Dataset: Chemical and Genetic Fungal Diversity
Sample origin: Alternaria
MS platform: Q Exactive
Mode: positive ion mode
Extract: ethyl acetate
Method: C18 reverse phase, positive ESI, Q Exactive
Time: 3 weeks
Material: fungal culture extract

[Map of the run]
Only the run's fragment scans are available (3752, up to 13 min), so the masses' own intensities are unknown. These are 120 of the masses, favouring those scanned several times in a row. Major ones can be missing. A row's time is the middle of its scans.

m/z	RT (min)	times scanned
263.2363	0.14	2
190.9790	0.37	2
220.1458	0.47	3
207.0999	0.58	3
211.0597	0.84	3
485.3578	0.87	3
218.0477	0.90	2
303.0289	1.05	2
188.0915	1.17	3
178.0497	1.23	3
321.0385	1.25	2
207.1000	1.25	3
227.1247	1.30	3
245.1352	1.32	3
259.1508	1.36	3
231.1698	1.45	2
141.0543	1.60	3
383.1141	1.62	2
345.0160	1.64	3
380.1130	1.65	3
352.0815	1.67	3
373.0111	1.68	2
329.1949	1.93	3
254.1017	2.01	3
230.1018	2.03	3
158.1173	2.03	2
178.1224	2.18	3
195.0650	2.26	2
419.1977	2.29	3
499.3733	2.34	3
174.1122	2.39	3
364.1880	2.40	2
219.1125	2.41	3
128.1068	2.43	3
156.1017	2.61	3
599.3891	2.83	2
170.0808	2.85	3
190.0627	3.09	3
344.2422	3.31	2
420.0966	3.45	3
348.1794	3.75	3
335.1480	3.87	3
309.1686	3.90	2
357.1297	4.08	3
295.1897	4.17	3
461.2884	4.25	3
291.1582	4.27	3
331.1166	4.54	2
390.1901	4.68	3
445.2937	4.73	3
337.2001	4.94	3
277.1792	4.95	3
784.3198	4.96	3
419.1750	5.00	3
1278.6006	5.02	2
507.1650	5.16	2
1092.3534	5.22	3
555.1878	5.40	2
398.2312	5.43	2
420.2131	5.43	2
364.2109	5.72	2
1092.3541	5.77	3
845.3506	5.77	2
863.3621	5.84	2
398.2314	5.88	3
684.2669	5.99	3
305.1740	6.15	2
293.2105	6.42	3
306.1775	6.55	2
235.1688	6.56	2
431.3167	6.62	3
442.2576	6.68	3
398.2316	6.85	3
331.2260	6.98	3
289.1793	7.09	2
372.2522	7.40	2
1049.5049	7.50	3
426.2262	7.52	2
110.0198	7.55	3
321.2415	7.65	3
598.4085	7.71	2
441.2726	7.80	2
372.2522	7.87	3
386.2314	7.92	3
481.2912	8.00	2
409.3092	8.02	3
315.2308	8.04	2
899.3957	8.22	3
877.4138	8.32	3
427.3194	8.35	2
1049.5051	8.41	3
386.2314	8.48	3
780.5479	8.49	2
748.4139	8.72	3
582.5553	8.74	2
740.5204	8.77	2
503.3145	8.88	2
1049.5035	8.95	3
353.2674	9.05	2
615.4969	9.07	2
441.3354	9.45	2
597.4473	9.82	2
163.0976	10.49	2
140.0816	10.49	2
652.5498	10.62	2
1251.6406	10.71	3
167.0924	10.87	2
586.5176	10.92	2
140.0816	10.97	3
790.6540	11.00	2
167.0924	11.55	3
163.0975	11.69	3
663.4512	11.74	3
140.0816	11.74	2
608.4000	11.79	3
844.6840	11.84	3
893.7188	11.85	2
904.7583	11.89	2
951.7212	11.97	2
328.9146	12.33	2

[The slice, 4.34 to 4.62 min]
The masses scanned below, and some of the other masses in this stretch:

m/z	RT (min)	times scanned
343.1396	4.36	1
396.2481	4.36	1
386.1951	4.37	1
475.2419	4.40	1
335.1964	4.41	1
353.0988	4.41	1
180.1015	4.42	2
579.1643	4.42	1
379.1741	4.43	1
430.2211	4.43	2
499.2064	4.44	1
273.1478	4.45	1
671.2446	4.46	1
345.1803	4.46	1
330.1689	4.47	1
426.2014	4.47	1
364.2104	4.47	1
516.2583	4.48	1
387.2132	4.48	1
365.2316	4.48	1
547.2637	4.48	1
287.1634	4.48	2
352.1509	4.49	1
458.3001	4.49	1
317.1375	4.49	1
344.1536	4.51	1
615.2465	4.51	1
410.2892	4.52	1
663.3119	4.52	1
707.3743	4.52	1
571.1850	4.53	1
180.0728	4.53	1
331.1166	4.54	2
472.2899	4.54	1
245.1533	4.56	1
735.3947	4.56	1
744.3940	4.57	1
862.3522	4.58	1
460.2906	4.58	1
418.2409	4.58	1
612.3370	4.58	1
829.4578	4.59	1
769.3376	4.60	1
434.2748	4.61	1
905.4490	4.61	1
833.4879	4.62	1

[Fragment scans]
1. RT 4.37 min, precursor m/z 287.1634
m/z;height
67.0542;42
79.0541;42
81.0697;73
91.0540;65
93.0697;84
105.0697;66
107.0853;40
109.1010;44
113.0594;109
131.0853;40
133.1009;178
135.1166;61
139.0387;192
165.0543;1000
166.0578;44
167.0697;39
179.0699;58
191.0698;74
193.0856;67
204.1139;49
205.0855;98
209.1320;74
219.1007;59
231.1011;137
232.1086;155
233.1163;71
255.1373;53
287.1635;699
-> Composition C18H23O3+; not identified further.
Annotated peaks: 67.0542: C5H7+; 79.0541: C6H7+; 81.0697: C6H9+; 91.0540: C7H7+; 93.0697: C7H9+; 105.0697: C8H9+; 109.1010: C8H13+; 113.0594: C6H9O2+; 131.0853: C10H11+; 133.1009: C10H13+; 135.1166: C10H15+; 139.0387: C7H7O3+; 165.0543: C9H9O3+; 179.0699: C10H11O3+; 191.0698: C11H11O3+; 193.0856: C11H13O3+; 205.0855: C12H13O3+; 209.1320: C16H17+; 219.1007: C13H15O3+; 231.1011: C14H15O3+; 232.1086: C14H16O3+•; 233.1163: C14H17O3+; 255.1373: C17H19O2+; 287.1635: C18H23O3+ (precursor)

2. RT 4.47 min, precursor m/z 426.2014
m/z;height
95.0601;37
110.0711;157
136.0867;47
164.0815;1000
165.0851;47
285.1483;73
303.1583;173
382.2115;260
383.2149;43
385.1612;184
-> Mass differences fit CO2 to 382.2115. Tentative formulas, best first: C23H28N3O5+ 0.55. The first would be C23H27N3O5 as [M+H]+. Under C23H28N3O5+: assigned ions: 382.2115 C22H28N3O3+, 303.1583 C18H23O4+, 285.1483 C18H21O3+, 164.0815 C8H10N3O+, 136.0867 C7H10N3+, 110.0711 C5H8N3+. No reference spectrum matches.

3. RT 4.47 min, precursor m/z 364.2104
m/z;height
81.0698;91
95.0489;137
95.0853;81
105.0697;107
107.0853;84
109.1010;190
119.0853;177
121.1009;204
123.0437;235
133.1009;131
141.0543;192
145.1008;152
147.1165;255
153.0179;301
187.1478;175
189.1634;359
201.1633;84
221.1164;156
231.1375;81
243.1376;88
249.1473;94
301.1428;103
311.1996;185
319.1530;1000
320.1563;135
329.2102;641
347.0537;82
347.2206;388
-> Mass differences fit C2H7N to 319.1530. By mass alone: 147.1165 C11H15+, 145.1008 C11H13+, 141.0543 C7H9O3+, 133.1009 C10H13+, 123.0437 C7H7O2+, 121.1009 C9H13+, 119.0853 C9H11+, 109.1010 C8H13+, 107.0853 C8H11+, 105.0697 C8H9+, 95.0853 C7H11+, 95.0489 C6H7O+, 81.0698 C6H9+. Formula: undetermined. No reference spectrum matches.

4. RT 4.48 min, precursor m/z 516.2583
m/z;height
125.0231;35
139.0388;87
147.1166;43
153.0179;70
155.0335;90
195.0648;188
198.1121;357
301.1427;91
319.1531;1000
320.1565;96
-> Tentative composition C29H34N5O4+. Another ion of the same compound would help confirm this.

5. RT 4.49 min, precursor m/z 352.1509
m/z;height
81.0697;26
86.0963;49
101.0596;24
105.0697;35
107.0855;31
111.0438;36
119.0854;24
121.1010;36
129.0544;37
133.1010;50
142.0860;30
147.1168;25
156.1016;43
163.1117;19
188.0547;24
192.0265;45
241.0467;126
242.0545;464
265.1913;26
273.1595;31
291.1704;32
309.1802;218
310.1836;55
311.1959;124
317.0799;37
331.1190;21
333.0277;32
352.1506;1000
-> Tentative composition C19H23NNaO4+.
Annotated peaks: 81.0697: C6H9+; 86.0963: C5H12N+; 101.0596: C5H9O2+; 105.0697: C8H9+; 107.0855: C8H11+; 111.0438: C6H7O2+; 119.0854: C9H11+; 121.1010: C9H13+; 129.0544: C6H9O3+; 133.1010: C10H13+; 142.0860: C7H12NO2+; 147.1168: C11H15+; 156.1016: C8H14NO2+; 163.1117: C11H15O+; 192.0265: C7H7NNaO4+; 241.0467: C12H10NaO4+; 242.0545: C12H11NaO4+•; 352.1506: C19H23NNaO4+ (precursor)

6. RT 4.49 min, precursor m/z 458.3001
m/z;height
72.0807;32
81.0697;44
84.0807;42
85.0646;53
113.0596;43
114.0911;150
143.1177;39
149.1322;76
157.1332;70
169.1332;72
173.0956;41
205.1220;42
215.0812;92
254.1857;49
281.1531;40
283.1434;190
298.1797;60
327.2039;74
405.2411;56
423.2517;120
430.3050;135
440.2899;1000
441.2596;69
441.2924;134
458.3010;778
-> Composition C26H40N3O4+; not identified further.
Annotated peaks: 81.0697: C6H9+; 84.0807: C5H10N+; 85.0646: C5H9O+; 113.0596: C6H9O2+; 114.0911: C6H12NO+; 149.1322: C11H17+; 157.1332: C8H17N2O+; 169.1332: C9H17N2O+; 173.0956: C12H13O+; 205.1220: C13H17O2+; 215.0812: C12H11N2O2+; 254.1857: C13H24N3O2+; 281.1531: C19H21O2+; 283.1434: C17H19N2O2+; 298.1797: C19H24NO2+; 430.3050: C25H40N3O3+; 440.2899: C26H38N3O3+; 458.3010: C26H40N3O4+ (precursor)

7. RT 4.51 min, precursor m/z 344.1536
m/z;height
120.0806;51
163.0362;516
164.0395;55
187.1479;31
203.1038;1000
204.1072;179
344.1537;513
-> Tentative composition C18H24NaO5+. What was isolated is the M+1 isotope of that ion.

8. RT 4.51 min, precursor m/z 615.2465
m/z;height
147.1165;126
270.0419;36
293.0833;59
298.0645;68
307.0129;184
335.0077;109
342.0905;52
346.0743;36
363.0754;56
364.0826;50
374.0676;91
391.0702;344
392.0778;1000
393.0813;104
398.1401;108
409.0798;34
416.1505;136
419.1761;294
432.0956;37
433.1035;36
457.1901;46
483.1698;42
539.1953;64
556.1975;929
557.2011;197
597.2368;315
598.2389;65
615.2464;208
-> Mass differences fit H2O to 597.2368. By mass alone: 147.1165 C11H15+. Tentative formulas, best first: C30H39N4O8S+ 0.23. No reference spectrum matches.

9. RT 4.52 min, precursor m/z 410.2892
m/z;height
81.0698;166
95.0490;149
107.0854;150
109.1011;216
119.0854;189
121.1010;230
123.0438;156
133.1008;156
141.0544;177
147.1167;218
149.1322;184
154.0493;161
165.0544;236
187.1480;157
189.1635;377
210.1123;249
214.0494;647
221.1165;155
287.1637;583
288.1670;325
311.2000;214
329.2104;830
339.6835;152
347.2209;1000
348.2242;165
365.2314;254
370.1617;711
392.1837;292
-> Tentative composition C23H40NO5+.
Annotated peaks: 81.0698: C6H9+; 95.0490: C6H7O+; 107.0854: C8H11+; 109.1011: C8H13+; 119.0854: C9H11+; 121.1010: C9H13+; 123.0438: C7H7O2+; 133.1008: C10H13+; 141.0544: C7H9O3+; 147.1167: C11H15+; 149.1322: C11H17+; 154.0493: C7H8NO3+; 165.0544: C9H9O3+; 187.1480: C14H19+; 189.1635: C14H21+; 210.1123: C11H16NO3+; 221.1165: C13H17O3+; 311.2000: C21H27O2+; 329.2104: C21H29O3+; 347.2209: C21H31O4+; 365.2314: C21H33O5+
Candidates for C23H36O5 [M+NH4]+, with the chance of each: 20,22-dihydrodigoxigenin, CC12CCC(O)CC1CCC1C2CC(O)C2(C)C(C3COC(=O)C3)CCC12O 0.14; something else 0.86

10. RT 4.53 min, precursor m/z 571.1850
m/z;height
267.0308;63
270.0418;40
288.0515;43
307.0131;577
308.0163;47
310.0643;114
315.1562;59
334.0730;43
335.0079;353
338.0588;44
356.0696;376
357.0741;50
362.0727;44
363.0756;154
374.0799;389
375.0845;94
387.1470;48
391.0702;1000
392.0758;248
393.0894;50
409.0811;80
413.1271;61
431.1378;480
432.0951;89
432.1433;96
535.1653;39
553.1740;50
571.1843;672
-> Tentative formulas, best first: C27H31N4O8S+ 0.11. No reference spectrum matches.

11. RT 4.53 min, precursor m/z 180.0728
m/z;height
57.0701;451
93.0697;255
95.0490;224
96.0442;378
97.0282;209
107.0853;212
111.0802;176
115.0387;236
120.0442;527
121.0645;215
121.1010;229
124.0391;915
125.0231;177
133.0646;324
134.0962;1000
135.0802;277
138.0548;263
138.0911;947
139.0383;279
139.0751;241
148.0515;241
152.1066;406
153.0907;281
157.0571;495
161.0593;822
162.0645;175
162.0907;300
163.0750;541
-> By mass alone: 134.0962 C9H12N+, 107.0853 C8H11+, 97.0282 C5H5O2+, 96.0442 C5H6NO+, 57.0701 C4H9+. Formula: undetermined. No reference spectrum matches.

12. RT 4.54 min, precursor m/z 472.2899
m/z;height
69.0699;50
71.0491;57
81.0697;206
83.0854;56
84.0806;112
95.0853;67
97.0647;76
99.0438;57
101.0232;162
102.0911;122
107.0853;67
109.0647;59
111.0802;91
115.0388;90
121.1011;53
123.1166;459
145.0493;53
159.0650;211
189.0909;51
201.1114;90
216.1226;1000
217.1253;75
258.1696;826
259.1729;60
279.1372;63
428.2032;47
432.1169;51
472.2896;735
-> Tentative composition C24H42NO8+. A better scan would help confirm this.
Annotated peaks: 69.0699: C5H9+; 71.0491: C4H7O+; 81.0697: C6H9+; 83.0854: C6H11+; 84.0806: C5H10N+; 95.0853: C7H11+; 97.0647: C6H9O+; 99.0438: C5H7O2+; 101.0232: C4H5O3+; 102.0911: C5H12NO+; 107.0853: C8H11+; 109.0647: C7H9O+; 111.0802: C7H11O+; 115.0388: C5H7O3+; 121.1011: C9H13+; 123.1166: C9H15+; 145.0493: C6H9O4+; 159.0650: C7H11O4+; 189.0909: C12H13O2+; 201.1114: C10H17O4+; 216.1226: C10H18NO4+; 258.1696: C13H24NO4+; 472.2896: C24H42NO8+ (precursor)

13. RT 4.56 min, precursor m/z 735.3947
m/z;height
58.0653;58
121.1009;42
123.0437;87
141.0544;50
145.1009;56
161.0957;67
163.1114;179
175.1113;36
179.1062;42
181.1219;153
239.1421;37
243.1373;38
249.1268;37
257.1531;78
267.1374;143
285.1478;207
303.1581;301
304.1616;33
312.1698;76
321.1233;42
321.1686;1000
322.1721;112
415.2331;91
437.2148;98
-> By mass alone: 163.1114 C11H15O+, 145.1009 C11H13+, 123.0437 C7H7O2+, 58.0653 C3H8N+. Tentative formulas, best first: C40H55N4O9+ 0.10. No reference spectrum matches.

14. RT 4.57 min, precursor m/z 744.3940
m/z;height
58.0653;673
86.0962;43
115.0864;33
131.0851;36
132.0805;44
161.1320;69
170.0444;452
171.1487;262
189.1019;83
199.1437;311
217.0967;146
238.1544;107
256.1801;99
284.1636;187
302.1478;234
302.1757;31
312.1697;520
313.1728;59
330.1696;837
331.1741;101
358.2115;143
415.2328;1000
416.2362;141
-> By mass alone: 171.1487 C9H19N2O+, 170.0444 C7H8NO4+, 161.1320 C12H17+, 58.0653 C3H8N+. Formula: undetermined. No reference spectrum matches.

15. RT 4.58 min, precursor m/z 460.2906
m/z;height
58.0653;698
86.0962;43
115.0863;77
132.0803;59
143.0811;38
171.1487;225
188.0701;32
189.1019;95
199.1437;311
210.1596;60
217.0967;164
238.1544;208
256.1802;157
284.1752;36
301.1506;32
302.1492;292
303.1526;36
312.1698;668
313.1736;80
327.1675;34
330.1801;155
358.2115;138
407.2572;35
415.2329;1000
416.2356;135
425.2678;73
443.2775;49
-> Mass differences fit C2H7N to 415.2329. By mass alone: 171.1487 C9H19N2O+, 132.0803 C9H10N+, 115.0863 C5H11N2O+, 58.0653 C3H8N+. Tentative formulas, best first: C24H38N5O4+ 0.30. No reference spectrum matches.

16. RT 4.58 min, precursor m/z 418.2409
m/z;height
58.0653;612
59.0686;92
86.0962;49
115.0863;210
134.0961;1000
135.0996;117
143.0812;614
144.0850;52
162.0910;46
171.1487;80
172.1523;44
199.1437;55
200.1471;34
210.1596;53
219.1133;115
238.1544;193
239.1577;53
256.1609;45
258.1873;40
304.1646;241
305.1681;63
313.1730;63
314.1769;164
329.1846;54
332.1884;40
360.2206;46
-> By mass alone: 171.1487 C9H19N2O+, 143.0812 C6H11N2O2+, 134.0961 C9H12N+, 115.0863 C5H11N2O+, 58.0653 C3H8N+. Formula: undetermined. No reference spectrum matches.

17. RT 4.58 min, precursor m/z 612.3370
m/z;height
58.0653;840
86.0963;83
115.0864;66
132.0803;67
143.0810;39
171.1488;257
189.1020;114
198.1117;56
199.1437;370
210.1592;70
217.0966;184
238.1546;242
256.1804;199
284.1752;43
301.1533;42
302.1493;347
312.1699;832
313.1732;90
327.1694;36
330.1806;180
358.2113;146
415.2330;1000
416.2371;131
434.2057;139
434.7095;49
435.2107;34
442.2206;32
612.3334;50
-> Tentative composition C30H47N5NaO7+. Another ion of the same compound would help confirm this.
Annotated peaks: 58.0653: C3H8N+; 86.0963: C5H12N+; 115.0864: C5H11N2O+; 132.0803: C9H10N+; 171.1488: C9H19N2O+; 189.1020: C11H13N2O+; 198.1117: C10H16NO3+; 199.1437: C10H19N2O2+; 210.1592: C11H20N3O+; 217.0966: C12H13N2O2+; 238.1546: C12H20N3O2+; 256.1804: C16H22N3+; 284.1752: C17H22N3O+; 301.1533: C17H21N2O3+; 302.1493: C16H20N3O3+; 312.1699: C18H22N3O2+; 330.1806: C18H24N3O3+; 358.2113: C20H28N3O3+; 415.2330: C22H31N4O4+; 434.2057: C25H31NaO5+•; 612.3334: C30H47N5NaO7+ (precursor)

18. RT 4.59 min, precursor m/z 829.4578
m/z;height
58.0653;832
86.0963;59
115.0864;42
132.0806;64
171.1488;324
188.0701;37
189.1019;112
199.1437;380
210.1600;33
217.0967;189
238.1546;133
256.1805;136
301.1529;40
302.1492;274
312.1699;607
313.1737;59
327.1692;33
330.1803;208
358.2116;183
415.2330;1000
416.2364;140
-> Tentative composition C44H61N8O8+.
Annotated peaks: 58.0653: C3H8N+; 86.0963: C5H12N+; 115.0864: C5H11N2O+; 132.0806: C9H10N+; 171.1488: C9H19N2O+; 189.1019: C11H13N2O+; 199.1437: C10H19N2O2+; 217.0967: C12H13N2O2+; 238.1546: C12H20N3O2+; 256.1805: C16H22N3+; 302.1492: C16H20N3O3+; 312.1699: C18H22N3O2+; 330.1803: C18H24N3O3+; 358.2116: C20H28N3O3+

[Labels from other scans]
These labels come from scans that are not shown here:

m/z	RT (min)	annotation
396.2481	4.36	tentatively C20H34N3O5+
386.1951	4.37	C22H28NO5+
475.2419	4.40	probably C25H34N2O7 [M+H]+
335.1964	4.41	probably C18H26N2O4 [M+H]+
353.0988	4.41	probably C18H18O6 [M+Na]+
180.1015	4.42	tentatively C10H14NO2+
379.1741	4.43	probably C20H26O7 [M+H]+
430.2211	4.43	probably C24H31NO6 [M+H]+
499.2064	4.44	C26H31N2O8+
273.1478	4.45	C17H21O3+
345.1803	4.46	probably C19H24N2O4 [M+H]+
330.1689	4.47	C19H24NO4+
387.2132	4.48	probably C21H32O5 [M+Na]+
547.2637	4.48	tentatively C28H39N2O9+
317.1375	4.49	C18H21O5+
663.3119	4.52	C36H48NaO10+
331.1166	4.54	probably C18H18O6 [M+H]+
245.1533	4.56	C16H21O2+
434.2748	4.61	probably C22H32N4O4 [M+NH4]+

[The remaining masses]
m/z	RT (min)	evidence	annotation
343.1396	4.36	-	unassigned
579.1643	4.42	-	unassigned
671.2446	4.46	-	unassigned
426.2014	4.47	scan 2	unassigned
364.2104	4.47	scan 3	unassigned
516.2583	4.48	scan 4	tentatively C29H34N5O4+
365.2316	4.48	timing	probably [M+H]+ of the molecule that gives 387.2132 (C21H32O5)
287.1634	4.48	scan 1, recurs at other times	C18H23O3+ (perhaps background, or a peak's tail)
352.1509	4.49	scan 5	tentatively C19H23NNaO4+
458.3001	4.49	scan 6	C26H40N3O4+
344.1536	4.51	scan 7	perhaps an isotope peak of C18H24NaO5+
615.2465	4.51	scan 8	unassigned
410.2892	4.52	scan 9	tentatively C23H40NO5+
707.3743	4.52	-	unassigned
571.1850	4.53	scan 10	unassigned
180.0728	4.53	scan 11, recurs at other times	unassigned (perhaps background, or a peak's tail)
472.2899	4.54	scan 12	tentatively C24H42NO8+
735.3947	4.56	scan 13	unassigned
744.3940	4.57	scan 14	unassigned
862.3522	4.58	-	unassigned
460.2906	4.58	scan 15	unassigned
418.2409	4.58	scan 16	unassigned
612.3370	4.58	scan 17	tentatively C30H47N5NaO7+
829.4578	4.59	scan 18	tentatively C44H61N8O8+
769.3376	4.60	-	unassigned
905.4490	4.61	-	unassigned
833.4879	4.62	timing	probably [2M+H]+ of the molecule that gives 434.2748 (C22H32N4O4)

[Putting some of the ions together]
- At 4.48 min, 2 masses probably come from one molecule, C21H32O5: 387.2132 [M+Na]+ and 365.2316 [M+H]+.
- At 4.61 min, 2 masses probably come from one molecule, C22H32N4O4: 434.2748 [M+NH4]+ and 833.4879 [2M+H]+.